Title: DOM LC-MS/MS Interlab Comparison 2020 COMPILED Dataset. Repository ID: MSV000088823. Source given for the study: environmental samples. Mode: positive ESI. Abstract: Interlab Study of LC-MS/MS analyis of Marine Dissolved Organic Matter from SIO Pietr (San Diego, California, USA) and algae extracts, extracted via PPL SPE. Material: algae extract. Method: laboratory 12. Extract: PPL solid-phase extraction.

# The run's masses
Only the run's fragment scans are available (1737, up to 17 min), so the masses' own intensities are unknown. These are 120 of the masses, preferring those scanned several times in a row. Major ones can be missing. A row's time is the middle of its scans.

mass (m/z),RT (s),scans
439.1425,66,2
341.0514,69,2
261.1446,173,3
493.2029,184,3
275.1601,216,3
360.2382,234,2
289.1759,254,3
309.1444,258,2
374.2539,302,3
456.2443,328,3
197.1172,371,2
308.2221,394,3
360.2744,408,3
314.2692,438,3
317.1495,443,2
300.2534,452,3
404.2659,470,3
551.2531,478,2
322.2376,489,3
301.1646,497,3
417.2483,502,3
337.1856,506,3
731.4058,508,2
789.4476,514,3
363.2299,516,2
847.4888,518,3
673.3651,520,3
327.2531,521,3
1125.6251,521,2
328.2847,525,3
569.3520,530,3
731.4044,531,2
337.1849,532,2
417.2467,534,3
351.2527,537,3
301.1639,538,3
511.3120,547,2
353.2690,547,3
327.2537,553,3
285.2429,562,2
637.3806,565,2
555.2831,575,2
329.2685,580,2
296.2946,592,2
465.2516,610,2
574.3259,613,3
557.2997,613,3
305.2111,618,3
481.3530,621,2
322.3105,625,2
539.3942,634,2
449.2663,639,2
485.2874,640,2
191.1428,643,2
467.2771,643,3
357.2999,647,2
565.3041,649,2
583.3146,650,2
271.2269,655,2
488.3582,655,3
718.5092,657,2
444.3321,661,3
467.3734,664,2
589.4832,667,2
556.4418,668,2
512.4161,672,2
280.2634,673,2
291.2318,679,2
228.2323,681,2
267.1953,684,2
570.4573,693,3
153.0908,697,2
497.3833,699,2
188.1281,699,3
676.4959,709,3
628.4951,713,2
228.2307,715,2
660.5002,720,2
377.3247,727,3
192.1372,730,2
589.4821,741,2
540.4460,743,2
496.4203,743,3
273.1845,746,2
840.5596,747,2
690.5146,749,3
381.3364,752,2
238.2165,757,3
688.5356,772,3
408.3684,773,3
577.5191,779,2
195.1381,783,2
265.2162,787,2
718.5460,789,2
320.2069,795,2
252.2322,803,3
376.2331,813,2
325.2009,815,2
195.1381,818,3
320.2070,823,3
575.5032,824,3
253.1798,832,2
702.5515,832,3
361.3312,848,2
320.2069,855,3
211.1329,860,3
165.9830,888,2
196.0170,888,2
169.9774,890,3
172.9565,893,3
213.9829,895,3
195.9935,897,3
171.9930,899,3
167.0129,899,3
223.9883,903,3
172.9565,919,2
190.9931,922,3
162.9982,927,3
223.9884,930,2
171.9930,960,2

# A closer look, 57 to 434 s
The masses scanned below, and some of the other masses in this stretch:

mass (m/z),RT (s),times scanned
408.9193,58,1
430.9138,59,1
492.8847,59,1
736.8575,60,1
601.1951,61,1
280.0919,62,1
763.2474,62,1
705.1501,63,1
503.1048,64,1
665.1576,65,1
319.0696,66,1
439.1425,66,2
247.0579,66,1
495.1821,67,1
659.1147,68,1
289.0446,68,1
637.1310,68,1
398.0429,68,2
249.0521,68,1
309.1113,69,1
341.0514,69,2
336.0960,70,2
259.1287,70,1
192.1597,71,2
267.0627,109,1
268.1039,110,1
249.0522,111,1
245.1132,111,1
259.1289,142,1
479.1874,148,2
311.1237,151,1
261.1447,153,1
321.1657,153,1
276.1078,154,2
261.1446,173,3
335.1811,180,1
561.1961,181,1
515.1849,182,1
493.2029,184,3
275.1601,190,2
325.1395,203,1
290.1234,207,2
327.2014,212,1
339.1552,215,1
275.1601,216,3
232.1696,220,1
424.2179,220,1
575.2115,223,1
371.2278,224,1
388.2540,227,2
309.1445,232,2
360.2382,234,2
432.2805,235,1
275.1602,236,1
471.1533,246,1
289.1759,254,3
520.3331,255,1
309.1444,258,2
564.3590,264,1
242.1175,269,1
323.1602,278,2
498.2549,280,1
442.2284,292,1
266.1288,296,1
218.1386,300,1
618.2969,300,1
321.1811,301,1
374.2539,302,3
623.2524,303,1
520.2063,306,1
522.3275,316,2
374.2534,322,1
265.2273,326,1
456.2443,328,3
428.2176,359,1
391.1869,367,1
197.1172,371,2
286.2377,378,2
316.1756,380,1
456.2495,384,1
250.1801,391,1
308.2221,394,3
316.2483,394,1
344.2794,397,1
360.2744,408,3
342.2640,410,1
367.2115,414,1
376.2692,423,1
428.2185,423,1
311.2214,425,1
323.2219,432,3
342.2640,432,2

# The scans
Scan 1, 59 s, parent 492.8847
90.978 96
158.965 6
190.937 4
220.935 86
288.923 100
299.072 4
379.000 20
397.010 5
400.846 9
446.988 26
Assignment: Reads as inorganic or metal-containing ion. Estimated probability 0.80.

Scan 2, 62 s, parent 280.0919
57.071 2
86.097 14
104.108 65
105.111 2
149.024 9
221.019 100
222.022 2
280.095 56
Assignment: Glycero-3-phosphocholine, C[N+](C)(C)CCOP(=O)([O-])OCC(O)CO; C8H20NO6P, [M+Na]+. No standard was run. Estimated probability 0.98. Likely class: Glycerophospholipids.
Structure candidates for C8H20NO6P [M+Na]+, most likely first:
- Glycero-3-phosphocholine, C[N+](C)(C)CCOP(=O)([O-])OCC(O)CO (98%)
- not listed (2%)
Peak assignments:
- 86.097 C5H12N+
- 104.108 C5H14NO+ choline
- 221.019 C5H11NaO6P+ from *CCOP(=O)([O-])OCC(O)CO
- 280.095 C8H20NNaO6P+ precursor

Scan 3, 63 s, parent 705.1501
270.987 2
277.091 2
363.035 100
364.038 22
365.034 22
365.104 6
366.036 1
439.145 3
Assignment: C22H34N4O20P+ fits the precursor's mass; [M+H]+ of C22H33N4O20P. Structure not assigned.

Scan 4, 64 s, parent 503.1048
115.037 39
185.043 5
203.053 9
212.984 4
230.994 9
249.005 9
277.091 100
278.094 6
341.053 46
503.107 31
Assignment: C15H28NaO15S+; most likely C15H28O15S as [M+Na]+. No structure assigned. Estimated probability 0.96. Likely class: Glycerolipids.
Peak assignments:
- 115.037 C3H8NaO3+
- 277.091 C9H18NaO8+
- 341.053 C9H18NaO10S+
- 503.107 C15H28NaO15S+ precursor

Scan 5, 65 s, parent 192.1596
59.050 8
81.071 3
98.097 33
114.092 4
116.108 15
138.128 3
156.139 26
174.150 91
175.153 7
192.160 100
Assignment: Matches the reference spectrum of Triisopropanolamine. Formula C9H21NO3, ion [M+H]+, structure CC(O)CN(CC(C)O)CC(C)O.
Peak assignments:
- 59.050 C3H7O+
- 81.071 C6H9+
- 98.097 C6H12N+
- 114.092 C6H12NO+
- 116.108 C6H14NO+ loss of C3H8O2
- 138.128 C9H16N+ loss of 3 H2O
- 156.139 C9H18NO+ loss of 2 H2O
- 174.150 C9H20NO2+ loss of H2O
- 192.160 C9H22NO3+ precursor

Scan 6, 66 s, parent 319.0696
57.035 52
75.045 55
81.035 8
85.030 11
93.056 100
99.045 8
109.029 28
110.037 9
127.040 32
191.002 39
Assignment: Tentatively O=S(=O)(O)CC1OC(OCC(O)CO)C(O)C(O)C1O or a related isomer (C9H18O10S, [M+H]+). Estimated probability 0.52. Likely class: Glycerolipids.
Structure candidates for C9H18O10S [M+H]+, most likely first:
- O=S(=O)(O)CC1OC(OCC(O)CO)C(O)C(O)C1O (42%)
- O=S(=O)(O)CC1OC(OC(CO)CO)C(O)C(O)C1O (12%)
- not listed (46%)
Peak assignments:
- 57.035 C3H5O+
- 75.045 C3H7O2+
- 81.035 C5H5O+
- 85.030 C4H5O2+
- 93.056 C3H9O3+
- 99.045 C5H7O2+
- 109.029 C6H5O2+
- 127.040 C6H7O3+
- 191.002 C6H7O5S+

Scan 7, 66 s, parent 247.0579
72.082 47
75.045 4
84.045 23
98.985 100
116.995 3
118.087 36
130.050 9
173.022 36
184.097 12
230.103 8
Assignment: Tentatively glycero-3-phospho-(1'-glycerol), O=P(O)(OCC(O)CO)OCC(O)CO or a related isomer (C6H15O8P, [M+H]+). Estimated probability 0.51.
Structure candidates for C6H15O8P [M+H]+, most likely first:
- glycero-3-phospho-(1'-glycerol), O=P(O)(OCC(O)CO)OCC(O)CO (39%)
- bis(1,3-dihydroxypropan-2-yl) hydrogen phosphate, O=P(O)(OC(CO)CO)OC(CO)CO (8%)
- O=P(O)(OCC(O)CO)OC(CO)CO (5%)
- not listed (48%)
Peak assignments:
- 98.985 H4O4P+
- 173.022 C3H10O6P+ loss of C3H6O2

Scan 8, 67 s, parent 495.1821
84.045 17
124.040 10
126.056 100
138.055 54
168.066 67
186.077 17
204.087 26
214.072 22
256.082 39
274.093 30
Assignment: Ion formula C19H31N2O13+; adduct and structure open. Estimated probability 0.99. Likely class: Organooxygen compounds.
Peak assignments:
- 84.045 C4H6NO+
- 124.040 C6H6NO2+
- 126.056 C6H8NO2+
- 138.055 C7H8NO2+
- 168.066 C8H10NO3+
- 186.077 C8H12NO4+
- 204.087 C8H14NO5+
- 214.072 C9H12NO5+
- 274.093 C11H16NO7+

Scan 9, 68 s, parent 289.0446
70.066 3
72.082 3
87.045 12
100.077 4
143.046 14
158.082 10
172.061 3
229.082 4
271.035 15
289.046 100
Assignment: Candidate ion formulas, none certain: C7H10N6O5P+, score 0.10. Losses from the precursor: H2O to 271.035. By mass alone: 143.046 C5H7N2O3+, 87.045 C4H7O2+, 72.082 C4H10N+, 70.066 C4H8N+.

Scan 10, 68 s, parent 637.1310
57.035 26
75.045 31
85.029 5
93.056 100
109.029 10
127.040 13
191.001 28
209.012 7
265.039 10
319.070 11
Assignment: Elutes with scan 6, and together they fit one molecule, C9H18O10S, as [M+H]+ there and [2M+H]+ here. That would make the ion C18H37O20S2+.
Peak assignments:
- 57.035 C3H5O+
- 75.045 C3H7O2+
- 85.029 C4H5O2+
- 93.056 C3H9O3+
- 109.029 C6H5O2+
- 127.040 C6H7O3+
- 191.001 C6H7O5S+
- 265.039 C9H13O7S+

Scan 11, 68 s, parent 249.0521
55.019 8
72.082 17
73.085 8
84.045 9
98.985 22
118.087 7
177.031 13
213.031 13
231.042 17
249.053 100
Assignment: Tentative composition C11H14KO4+. Another ion of the same compound would help confirm this.

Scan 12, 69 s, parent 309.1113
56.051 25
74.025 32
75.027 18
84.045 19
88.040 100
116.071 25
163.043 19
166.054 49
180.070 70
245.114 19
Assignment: C11H21N2O6S+; most likely C11H20N2O6S as [M+H]+. No structure assigned. Estimated probability 0.98. Likely class: Carboxylic acids and derivatives.
Peak assignments:
- 56.051 C3H6N+
- 74.025 C2H4NO2+
- 75.027 C3H7S+
- 84.045 C4H6NO+
- 88.040 C3H6NO2+
- 116.071 C5H10NO2+
- 163.043 C6H11O3S+
- 166.054 C5H12NO3S+
- 180.070 C6H14NO3S+

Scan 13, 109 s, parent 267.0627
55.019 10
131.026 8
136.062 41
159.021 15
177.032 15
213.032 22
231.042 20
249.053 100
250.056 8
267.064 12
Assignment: Tentative composition C9H16O7P+. Estimated probability 0.69.
Structure candidates for C9H15O7P [M+H]+, most likely first:
- 3-[bis(2-carboxyethyl)phosphoryl]propanoic acid, O=C(O)CCP(=O)(CCC(=O)O)CCC(=O)O (33%)
- not listed (67%)
Peak assignments:
- 55.019 C3H3O+
- 159.021 C6H8O3P+
- 177.032 C6H10O4P+ loss of C3H6O3
- 213.032 C9H10O4P+ loss of 3 H2O
- 231.042 C9H12O5P+ loss of 2 H2O
- 249.053 C9H14O6P+ loss of H2O
- 267.064 C9H16O7P+ precursor

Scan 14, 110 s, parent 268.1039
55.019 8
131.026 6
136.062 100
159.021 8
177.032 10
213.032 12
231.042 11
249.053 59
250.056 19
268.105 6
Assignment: Tentatively Adenosine, Nc1ncnc2c1ncn2C1OC(CO)C(O)C1O or a related isomer (C10H13N5O4, [M+H]+). Some main peaks are unassigned, so the spectrum may be mixed.

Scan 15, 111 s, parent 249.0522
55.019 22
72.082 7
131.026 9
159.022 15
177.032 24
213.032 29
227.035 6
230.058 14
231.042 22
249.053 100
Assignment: Losses from the precursor: H2O to 231.042, 2 H2O to 213.032.

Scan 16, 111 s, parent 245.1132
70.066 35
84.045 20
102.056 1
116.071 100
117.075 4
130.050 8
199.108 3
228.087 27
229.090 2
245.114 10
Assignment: [M+H]+ of C10H16N2O5; best candidate, uncertain: gamma-Glutamylproline, NC(CCC(=O)N1CCCC1C(=O)O)C(=O)O. Estimated probability 0.62. Likely class: Carboxylic acids and derivatives.
Structure candidates for C10H16N2O5 [M+H]+, most likely first:
- gamma-Glutamylproline, NC(CCC(=O)N1CCCC1C(=O)O)C(=O)O (62%)
- Glu-Pro, NC(CCC(=O)O)C(=O)N1CCCC1C(=O)O (4%)
- not listed (34%)
Peak assignments:
- 70.066 C4H8N+
- 84.045 C4H6NO+
- 116.071 C5H10NO2+
- 130.050 C5H8NO3+
- 228.087 C10H14NO5+ loss of NH3
- 245.114 C10H17N2O5+ precursor

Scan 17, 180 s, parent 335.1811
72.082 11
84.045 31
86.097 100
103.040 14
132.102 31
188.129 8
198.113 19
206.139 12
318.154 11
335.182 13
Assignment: Ion formula C14H27N2O7+; adduct and structure open. Estimated probability 0.99. Likely class: Carboxylic acids and derivatives.
Peak assignments:
- 72.082 C4H10N+
- 84.045 C4H6NO+
- 86.097 C5H12N+
- 103.040 C4H7O3+
- 132.102 C6H14NO2+
- 188.129 C9H18NO3+
- 198.113 C10H16NO3+
- 206.139 C9H20NO4+
- 335.182 C14H27N2O7+ precursor

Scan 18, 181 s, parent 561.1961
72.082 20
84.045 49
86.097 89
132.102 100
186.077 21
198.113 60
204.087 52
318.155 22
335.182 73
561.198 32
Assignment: Tentative composition C20H37N2O14S+. Estimated probability 0.53.
Peak assignments:
- 72.082 C4H10N+
- 84.045 C4H6NO+
- 86.097 C5H12N+
- 132.102 C6H14NO2+
- 186.077 C8H12NO4+
- 198.113 C10H16NO3+
- 204.087 C8H14NO5+
- 318.155 C18H24NO2S+
- 335.182 C18H27N2O2S+
- 561.198 C20H37N2O14S+ precursor

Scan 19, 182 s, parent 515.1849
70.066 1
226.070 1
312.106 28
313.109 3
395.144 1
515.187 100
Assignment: C20H32N2NaO12+; most likely C20H32N2O12 as [M+Na]+. No structure assigned. Estimated probability 0.87. Likely class: Organooxygen compounds. Another ion of the same compound would help confirm this.
Peak assignments:
- 70.066 C4H8N+
- 312.106 C12H19NNaO7+
- 515.187 C20H32N2NaO12+ precursor

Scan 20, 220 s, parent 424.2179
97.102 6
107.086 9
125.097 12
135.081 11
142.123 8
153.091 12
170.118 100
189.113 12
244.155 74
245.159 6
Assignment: C18H34NO10+; most likely C18H33NO10 as [M+H]+. No structure assigned. Estimated probability 0.96. Likely class: Fatty Acyls.
Peak assignments:
- 97.102 C7H13+
- 107.086 C8H11+
- 135.081 C9H11O+
- 142.123 C8H16NO+
- 153.091 C9H13O2+
- 170.118 C9H16NO2+
- 189.113 C9H17O4+
- 244.155 C12H22NO4+

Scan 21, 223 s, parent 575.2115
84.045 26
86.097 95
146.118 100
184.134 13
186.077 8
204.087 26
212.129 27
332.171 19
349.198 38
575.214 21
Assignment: By mass alone: 86.097 C5H12N+, 84.045 C4H6NO+.

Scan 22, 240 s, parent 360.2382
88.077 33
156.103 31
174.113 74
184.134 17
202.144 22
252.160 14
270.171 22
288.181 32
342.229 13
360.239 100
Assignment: C18H34NO6+; most likely C18H33NO6 as [M+H]+. No structure assigned. Estimated probability 0.85.
Peak assignments:
- 88.077 C4H10NO+
- 156.103 C8H14NO2+
- 174.113 C8H16NO3+
- 184.134 C10H18NO2+
- 202.144 C10H20NO3+
- 270.171 C14H24NO4+ loss of C4H10O2
- 342.229 C18H32NO5+ loss of H2O
- 360.239 C18H34NO6+ precursor

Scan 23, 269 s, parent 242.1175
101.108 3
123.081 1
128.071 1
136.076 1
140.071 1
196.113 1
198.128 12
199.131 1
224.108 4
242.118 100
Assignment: C15H16NO2+; most likely C15H15NO2 as [M+H]+. No structure assigned. Estimated probability 0.95.
Peak assignments:
- 128.071 C6H10NO2+
- 136.076 C8H10NO+
- 140.071 C7H10NO2+
- 196.113 C14H14N+ loss of CH2O2
- 198.128 C14H16N+ loss of CO2
- 224.108 C15H14NO+ loss of H2O
- 242.118 C15H16NO2+ precursor

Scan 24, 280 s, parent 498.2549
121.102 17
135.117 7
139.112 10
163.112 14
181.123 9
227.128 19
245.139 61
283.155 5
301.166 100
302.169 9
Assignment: C21H40NO12+; most likely C21H36O12 as [M+NH4]+. No structure assigned. Estimated probability 0.96.
Peak assignments:
- 139.112 C9H15O+
- 163.112 C11H15O+
- 181.123 C11H17O2+
- 227.128 C12H19O4+
- 245.139 C12H21O5+
- 301.166 C15H25O6+

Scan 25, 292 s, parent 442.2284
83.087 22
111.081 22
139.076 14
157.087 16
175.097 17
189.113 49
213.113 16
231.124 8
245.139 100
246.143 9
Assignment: C18H36NO11+; most likely C18H32O11 as [M+NH4]+. No structure assigned. Estimated probability 0.98.
Peak assignments:
- 83.087 C6H11+
- 111.081 C7H11O+
- 139.076 C8H11O2+
- 157.087 C8H13O3+
- 175.097 C8H15O4+
- 189.113 C9H17O4+
- 213.113 C11H17O4+
- 231.124 C11H19O5+
- 245.139 C12H21O5+

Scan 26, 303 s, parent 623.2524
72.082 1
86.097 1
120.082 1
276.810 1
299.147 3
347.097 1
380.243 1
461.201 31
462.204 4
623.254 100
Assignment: C25H44NaO16+; most likely C25H44O16 as [M+Na]+. No structure assigned. Estimated probability 0.77.
Peak assignments:
- 347.097 C12H20NaO10+
- 461.201 C19H34NaO11+
- 623.254 C25H44NaO16+ precursor

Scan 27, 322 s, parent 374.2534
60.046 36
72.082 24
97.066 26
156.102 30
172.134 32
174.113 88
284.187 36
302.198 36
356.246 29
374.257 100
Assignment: C19H36NO6+; most likely C19H35NO6 as [M+H]+. No structure assigned. Estimated probability 0.77.
Peak assignments:
- 60.046 C2H6NO+
- 72.082 C4H10N+
- 97.066 C6H9O+
- 156.102 C8H14NO2+
- 172.134 C9H18NO2+
- 174.113 C8H16NO3+
- 284.187 C15H26NO4+ loss of C4H10O2
- 302.198 C15H28NO5+ loss of C4H8O
- 356.246 C19H34NO5+ loss of H2O
- 374.257 C19H36NO6+ precursor

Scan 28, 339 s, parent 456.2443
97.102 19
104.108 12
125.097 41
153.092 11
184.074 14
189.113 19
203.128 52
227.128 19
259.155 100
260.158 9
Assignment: C19H38NO11+; most likely C19H34O11 as [M+NH4]+. No structure assigned. Estimated probability 0.97. Likely class: Glycerolipids.
Peak assignments:
- 97.102 C7H13+
- 153.092 C9H13O2+
- 189.113 C9H17O4+
- 203.128 C10H19O4+
- 227.128 C12H19O4+
- 259.155 C13H23O5+

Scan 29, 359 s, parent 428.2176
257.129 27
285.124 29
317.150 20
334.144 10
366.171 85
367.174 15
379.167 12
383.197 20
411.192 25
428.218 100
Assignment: Ion formula C23H30N3O5+; adduct and structure open. Estimated probability 1.00.
Peak assignments:
- 285.124 C16H17N2O3+
- 317.150 C17H21N2O4+
- 366.171 C22H24NO4+ loss of CH6N2O
- 379.167 C22H23N2O4+
- 428.218 C23H30N3O5+ precursor

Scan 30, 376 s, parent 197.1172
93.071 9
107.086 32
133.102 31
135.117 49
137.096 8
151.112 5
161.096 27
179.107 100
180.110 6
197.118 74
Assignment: C11H16O3, seen as [M+H]+. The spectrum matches Loliolide, CC1(C)CC(O)CC2(C)OC(=O)C=C12 (MSI level 2). Class: Benzofurans.
Peak assignments:
- 93.071 C7H9+
- 107.086 C8H11+ loss of C3H6O3
- 151.112 C10H15O+ loss of CH2O2
- 161.096 C11H13O+ loss of 2 H2O
- 179.107 C11H15O2+ loss of H2O
- 197.118 C11H17O3+ precursor

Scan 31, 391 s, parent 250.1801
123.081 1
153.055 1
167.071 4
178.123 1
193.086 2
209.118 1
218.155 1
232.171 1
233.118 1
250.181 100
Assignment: Tentative composition C15H24NO2+. Estimated probability 0.78.
Peak assignments:
- 178.123 C11H16NO+ loss of C4H8O
- 218.155 C14H20NO+ loss of CH4O
- 232.171 C15H22NO+ loss of H2O
- 250.181 C15H24NO2+ precursor

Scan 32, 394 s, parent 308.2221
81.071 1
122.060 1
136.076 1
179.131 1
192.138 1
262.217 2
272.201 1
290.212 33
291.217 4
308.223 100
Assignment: C18H30NO3+; most likely C18H29NO3 as [M+H]+. No structure assigned. Estimated probability 0.99.
Structure candidates for C18H29NO3 [M+H]+, most likely first:
- 1-hydroxy-12-(5-hydroxy-6-methylpyridin-2-yl)dodecan-6-one, Cc1nc(CCCCCCC(=O)CCCCCO)ccc1O (6%)
- 12-(4-hydroxyanilino)dodecanoic acid, O=C(O)CCCCCCCCCCCNc1ccc(O)cc1 (4%)
- O=C(O)CC1(CN2CC3(CCCCC3)CC2=O)CCCCC1 (3%)
- not listed (87%)
Peak assignments:
- 262.217 C17H28NO+ loss of CH2O2
- 290.212 C18H28NO2+ loss of H2O
- 308.223 C18H30NO3+ precursor

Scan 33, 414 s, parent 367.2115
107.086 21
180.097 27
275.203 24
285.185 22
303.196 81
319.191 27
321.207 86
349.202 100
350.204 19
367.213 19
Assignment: C20H31O6+; most likely C20H30O6 as [M+H]+. No structure assigned. Estimated probability 0.88.
Peak assignments:
- 107.086 C8H11+
- 275.203 C18H27O2+ loss of C2H4O4
- 321.207 C19H29O4+ loss of CH2O2
- 367.213 C20H31O6+ precursor

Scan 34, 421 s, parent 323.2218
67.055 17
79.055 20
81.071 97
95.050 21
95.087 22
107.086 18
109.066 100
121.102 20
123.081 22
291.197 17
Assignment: The ion is best explained as C19H31O4+.
Peak assignments:
- 67.055 C5H7+
- 79.055 C6H7+
- 81.071 C6H9+
- 95.050 C6H7O+
- 95.087 C7H11+
- 107.086 C8H11+
- 109.066 C7H9O+
- 291.197 C18H27O3+ loss of CH4O

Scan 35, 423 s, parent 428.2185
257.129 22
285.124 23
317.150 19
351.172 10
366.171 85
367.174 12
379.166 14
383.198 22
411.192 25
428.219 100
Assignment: Ion formula C23H30N3O5+; adduct and structure open.

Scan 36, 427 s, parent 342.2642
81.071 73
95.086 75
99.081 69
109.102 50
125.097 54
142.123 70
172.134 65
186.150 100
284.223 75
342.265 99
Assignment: Ion formula C19H36NO4+; adduct and structure open. Estimated probability 0.92.
Peak assignments:
- 81.071 C6H9+
- 95.086 C7H11+
- 99.081 C6H11O+
- 109.102 C8H13+
- 142.123 C8H16NO+
- 172.134 C9H18NO2+
- 186.150 C10H20NO2+
- 284.223 C16H30NO3+ loss of C3H6O
- 342.265 C19H36NO4+ precursor

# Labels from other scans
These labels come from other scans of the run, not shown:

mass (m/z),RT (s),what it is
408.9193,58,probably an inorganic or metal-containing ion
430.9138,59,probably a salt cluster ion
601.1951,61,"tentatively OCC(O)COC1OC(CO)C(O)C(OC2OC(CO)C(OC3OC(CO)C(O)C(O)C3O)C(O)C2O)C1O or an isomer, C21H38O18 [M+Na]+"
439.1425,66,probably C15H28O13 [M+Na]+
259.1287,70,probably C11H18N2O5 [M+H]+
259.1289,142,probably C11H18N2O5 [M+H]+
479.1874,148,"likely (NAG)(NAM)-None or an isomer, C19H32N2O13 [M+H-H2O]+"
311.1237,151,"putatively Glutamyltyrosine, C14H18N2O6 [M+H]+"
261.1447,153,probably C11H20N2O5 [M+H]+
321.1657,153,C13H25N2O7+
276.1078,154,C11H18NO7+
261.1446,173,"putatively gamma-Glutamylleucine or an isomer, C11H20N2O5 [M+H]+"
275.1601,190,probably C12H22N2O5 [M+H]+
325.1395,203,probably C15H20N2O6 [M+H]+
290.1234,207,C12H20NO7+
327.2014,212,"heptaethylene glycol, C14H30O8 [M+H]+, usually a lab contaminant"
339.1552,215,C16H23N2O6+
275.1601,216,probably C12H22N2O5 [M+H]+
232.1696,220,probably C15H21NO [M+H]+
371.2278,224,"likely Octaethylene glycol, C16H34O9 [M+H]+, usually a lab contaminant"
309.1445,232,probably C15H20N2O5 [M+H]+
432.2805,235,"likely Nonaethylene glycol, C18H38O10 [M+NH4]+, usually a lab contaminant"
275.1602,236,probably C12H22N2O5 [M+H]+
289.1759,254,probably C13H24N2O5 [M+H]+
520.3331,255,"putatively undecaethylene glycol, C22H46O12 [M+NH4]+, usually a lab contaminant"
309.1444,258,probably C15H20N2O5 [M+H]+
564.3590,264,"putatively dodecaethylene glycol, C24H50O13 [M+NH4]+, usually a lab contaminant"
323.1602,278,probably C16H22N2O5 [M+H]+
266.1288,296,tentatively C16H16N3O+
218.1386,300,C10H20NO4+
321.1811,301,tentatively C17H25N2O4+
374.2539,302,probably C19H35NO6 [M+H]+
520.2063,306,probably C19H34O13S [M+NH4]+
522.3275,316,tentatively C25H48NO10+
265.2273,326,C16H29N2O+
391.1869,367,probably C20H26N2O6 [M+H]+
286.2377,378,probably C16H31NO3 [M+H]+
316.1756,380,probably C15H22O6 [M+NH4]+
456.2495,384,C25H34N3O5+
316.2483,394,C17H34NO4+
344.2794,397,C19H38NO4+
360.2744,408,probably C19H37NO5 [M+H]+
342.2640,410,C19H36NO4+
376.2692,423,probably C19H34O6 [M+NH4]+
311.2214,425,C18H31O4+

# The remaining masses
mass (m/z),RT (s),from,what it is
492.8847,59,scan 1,probably an inorganic or metal-containing ion
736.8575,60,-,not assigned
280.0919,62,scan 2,"Glycero-3-phosphocholine, C8H20NO6P [M+Na]+"
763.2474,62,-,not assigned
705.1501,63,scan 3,probably C22H33N4O20P [M+H]+
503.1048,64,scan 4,probably C15H28O15S [M+Na]+
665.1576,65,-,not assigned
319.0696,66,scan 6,"tentatively O=S(=O)(O)CC1OC(OCC(O)CO)C(O)C(O)C1O or an isomer, C9H18O10S [M+H]+"
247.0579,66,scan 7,"tentatively glycero-3-phospho-(1'-glycerol) or an isomer, C6H15O8P [M+H]+"
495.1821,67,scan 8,C19H31N2O13+
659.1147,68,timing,probably [2M+Na]+ of the molecule that gives 319.0696 (tentatively O=S(=O)(O)CC1OC(OCC(O)CO)C(O)C(O)C1O or an isomer)
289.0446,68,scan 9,not assigned
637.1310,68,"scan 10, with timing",probably [2M+H]+ of the molecule that gives 319.0696 (tentatively O=S(=O)(O)CC1OC(OCC(O)CO)C(O)C(O)C1O or an isomer)
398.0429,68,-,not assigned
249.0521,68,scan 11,tentatively C11H14KO4+
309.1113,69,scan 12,probably C11H20N2O6S [M+H]+
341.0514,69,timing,probably [M+Na]+ of the molecule that gives 319.0696 (tentatively O=S(=O)(O)CC1OC(OCC(O)CO)C(O)C(O)C1O or an isomer)
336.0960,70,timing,probably [M+NH4]+ of the molecule that gives 319.0696 (tentatively O=S(=O)(O)CC1OC(OCC(O)CO)C(O)C(O)C1O or an isomer)
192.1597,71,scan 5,"putatively Triisopropanolamine, C9H21NO3 [M+H]+, usually a lab contaminant"
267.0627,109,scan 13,tentatively C9H16O7P+
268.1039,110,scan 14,"tentatively Adenosine or an isomer, C10H13N5O4 [M+H]+ (the spectrum may be mixed)"
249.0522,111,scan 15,not assigned
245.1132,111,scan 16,"tentatively gamma-Glutamylproline, C10H16N2O5 [M+H]+"
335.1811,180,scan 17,C14H27N2O7+
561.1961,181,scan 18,tentatively C20H37N2O14S+
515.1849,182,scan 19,probably C20H32N2O12 [M+Na]+
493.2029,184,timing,probably [M+H]+ of the molecule that gives 515.1849 (C20H32N2O12)
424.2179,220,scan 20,probably C18H33NO10 [M+H]+
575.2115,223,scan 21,not assigned
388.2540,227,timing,"probably [M+NH4]+ of the molecule that gives 371.2278 (likely Octaethylene glycol), usually a lab contaminant"
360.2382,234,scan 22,probably C18H33NO6 [M+H]+
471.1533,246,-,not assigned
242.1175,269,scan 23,probably C15H15NO2 [M+H]+
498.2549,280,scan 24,probably C21H36O12 [M+NH4]+
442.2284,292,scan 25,probably C18H32O11 [M+NH4]+
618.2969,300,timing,probably [M+NH4]+ of the molecule that gives 623.2524 (C25H44O16)
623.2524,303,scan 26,probably C25H44O16 [M+Na]+
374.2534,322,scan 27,probably C19H35NO6 [M+H]+
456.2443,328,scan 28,probably C19H34O11 [M+NH4]+
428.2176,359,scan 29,C23H30N3O5+
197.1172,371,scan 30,"putatively Loliolide, C11H16O3 [M+H]+"
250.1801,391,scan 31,tentatively C15H24NO2+
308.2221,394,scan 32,probably C18H29NO3 [M+H]+
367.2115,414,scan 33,probably C20H30O6 [M+H]+
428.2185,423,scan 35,probably C23H30N3O5+
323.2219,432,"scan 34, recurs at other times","C19H31O4+ (perhaps background, or a peak's tail)"
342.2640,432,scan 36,C19H36NO4+

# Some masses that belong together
- At 66 s, 5 masses probably come from one molecule, tentatively O=S(=O)(O)CC1OC(OCC(O)CO)C(O)C(O)C1O or an isomer (C9H18O10S): 319.0696 [M+H]+, 341.0514 [M+Na]+, 336.0960 [M+NH4]+, 637.1310 [2M+H]+ and 659.1147 [2M+Na]+.
- At 182 s, 2 masses probably come from one molecule, C20H32N2O12: 515.1849 [M+Na]+ and 493.2029 [M+H]+.
- At 224 s, 2 masses probably come from one molecule, likely Octaethylene glycol (C16H34O9), usually a lab contaminant: 371.2278 [M+H]+ and 388.2540 [M+NH4]+.
- At 303 s, 2 masses probably come from one molecule, C25H44O16: 623.2524 [M+Na]+ and 618.2969 [M+NH4]+.